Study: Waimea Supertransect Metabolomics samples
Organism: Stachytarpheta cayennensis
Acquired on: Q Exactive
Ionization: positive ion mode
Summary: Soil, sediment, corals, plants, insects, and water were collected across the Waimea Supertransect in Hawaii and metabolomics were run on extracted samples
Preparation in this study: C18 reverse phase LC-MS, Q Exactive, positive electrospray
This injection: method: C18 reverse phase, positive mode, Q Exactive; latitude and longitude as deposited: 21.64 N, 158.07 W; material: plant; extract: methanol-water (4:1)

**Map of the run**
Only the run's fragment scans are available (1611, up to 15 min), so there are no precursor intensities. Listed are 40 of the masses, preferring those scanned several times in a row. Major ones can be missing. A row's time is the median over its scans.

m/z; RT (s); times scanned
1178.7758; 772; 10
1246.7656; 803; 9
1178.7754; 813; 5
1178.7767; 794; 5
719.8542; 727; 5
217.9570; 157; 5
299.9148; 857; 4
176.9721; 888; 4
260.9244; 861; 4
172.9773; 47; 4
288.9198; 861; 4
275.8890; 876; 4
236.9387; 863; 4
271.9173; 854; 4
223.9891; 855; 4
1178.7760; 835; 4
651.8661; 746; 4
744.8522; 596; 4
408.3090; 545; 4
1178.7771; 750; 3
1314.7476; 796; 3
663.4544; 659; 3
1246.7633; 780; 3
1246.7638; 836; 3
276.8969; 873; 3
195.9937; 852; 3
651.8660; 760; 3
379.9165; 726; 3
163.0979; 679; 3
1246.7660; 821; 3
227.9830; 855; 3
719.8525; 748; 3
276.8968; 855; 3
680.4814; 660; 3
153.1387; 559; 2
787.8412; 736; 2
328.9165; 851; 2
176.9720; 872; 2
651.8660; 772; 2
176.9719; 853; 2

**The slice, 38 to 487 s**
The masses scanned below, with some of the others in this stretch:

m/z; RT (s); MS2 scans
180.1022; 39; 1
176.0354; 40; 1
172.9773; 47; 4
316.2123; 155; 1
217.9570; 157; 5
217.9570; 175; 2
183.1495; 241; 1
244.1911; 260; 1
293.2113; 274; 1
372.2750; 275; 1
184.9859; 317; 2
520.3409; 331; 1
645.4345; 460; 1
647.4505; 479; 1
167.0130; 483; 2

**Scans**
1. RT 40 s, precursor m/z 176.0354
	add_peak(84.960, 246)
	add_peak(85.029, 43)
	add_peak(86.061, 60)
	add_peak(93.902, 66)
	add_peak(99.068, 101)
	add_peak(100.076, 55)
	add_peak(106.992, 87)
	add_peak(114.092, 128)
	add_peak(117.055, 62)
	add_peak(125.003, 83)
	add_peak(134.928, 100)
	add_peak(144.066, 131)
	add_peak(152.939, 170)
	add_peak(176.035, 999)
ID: Ion formula probably C9H6NO3+. Possibly formed in the source.

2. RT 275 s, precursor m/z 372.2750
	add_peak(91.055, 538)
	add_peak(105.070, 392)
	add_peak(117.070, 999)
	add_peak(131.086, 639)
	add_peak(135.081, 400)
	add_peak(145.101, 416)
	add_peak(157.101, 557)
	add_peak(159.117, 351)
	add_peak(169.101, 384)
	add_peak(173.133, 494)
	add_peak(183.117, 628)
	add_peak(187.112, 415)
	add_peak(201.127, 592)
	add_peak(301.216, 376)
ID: Ion C20H38NO5+, likely [M+NH4]+ of C20H34O5; structure open.
Peak formulas, by exact mass: m/z 91.055 C7H7+; m/z 105.070 C8H9+; m/z 117.070 C9H9+; m/z 131.086 C10H11+; m/z 135.081 C9H11O+; m/z 145.101 C11H13+; m/z 157.101 C12H13+; m/z 159.117 C12H15+; m/z 173.133 C13H17+; m/z 183.117 C14H15+; m/z 187.112 C13H15O+; m/z 201.127 C14H17O+; m/z 301.216 C20H29O2+
Structure candidates for C20H34O5 [M+NH4]+, most likely first: 27% 13,14-dihydro-15-keto-PGF2alpha (LMFA03010027), CCCCCC(=O)CCC1C(O)CC(O)C1CC=CCCCC(=O)O; 73% not listed

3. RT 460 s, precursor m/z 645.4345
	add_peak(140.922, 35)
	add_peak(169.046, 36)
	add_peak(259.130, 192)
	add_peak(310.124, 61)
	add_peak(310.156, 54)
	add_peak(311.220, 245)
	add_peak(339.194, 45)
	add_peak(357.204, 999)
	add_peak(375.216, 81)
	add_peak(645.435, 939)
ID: [M+Na]+ of C36H62O8; a weak lead is CCCCCCCCCCCCC(=O)OC(CO)COC(=O)CCCC=CCC1C(=O)CC(O)C1C=CC(O)CCCCC or something close to it.
Peak formulas, by exact mass: m/z 259.130 C14H20NaO3+; m/z 311.220 C16H32NaO4+; m/z 339.194 C20H28NaO3+; m/z 357.204 C20H30NaO4+; m/z 645.435 C36H62NaO8+ precursor

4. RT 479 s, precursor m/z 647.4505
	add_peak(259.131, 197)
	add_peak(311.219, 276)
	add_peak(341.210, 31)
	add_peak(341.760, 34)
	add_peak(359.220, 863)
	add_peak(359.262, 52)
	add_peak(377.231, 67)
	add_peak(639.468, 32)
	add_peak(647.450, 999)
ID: Ion C36H64NaO8+, likely [M+Na]+ of C36H64O8; structure open. Class: Fatty Acyls.
Peak formulas, by exact mass: m/z 259.131 C14H20NaO3+; m/z 359.220 C20H32NaO4+; m/z 377.231 C20H34NaO5+; m/z 647.450 C36H64NaO8+ precursor
Structure candidates for C36H64O8 [M+Na]+, most likely first: 7% CCCCCCCCCCCCC(=O)OCC(CO)OC(=O)CCCCCCC1C(O)CC(=O)C1C=CC(O)CCCCC; 4% CCCCCC(O)C=CC1C(=O)CC(O)C1CCCCCCC(=O)OC(CO)COC(=O)CCCCCCCCCC(C)C; 89% not listed

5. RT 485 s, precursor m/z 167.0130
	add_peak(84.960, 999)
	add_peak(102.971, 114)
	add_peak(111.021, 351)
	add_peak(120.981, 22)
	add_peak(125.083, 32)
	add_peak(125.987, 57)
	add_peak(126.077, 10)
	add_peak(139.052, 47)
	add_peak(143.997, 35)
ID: Reads as calcium adduct ion (CaC5H7N2O2+).

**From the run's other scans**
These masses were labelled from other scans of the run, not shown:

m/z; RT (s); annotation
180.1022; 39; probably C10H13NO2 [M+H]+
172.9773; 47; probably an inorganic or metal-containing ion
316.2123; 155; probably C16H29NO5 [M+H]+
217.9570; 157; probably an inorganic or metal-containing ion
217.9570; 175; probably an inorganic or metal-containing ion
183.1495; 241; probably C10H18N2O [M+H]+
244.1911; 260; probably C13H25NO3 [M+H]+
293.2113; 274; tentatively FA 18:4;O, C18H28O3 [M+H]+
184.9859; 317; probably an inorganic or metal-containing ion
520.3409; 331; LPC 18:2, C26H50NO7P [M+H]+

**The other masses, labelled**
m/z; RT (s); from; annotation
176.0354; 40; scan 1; tentatively C9H6NO3+
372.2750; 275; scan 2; probably C20H34O5 [M+NH4]+
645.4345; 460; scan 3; tentatively CCCCCCCCCCCCC(=O)OC(CO)COC(=O)CCCC=CCC1C(=O)CC(O)C1C=CC(O)CCCCC or an isomer, C36H62O8 [M+Na]+
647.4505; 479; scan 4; probably C36H64O8 [M+Na]+
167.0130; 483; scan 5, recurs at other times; probably a calcium adduct ion (perhaps background, or a peak's tail)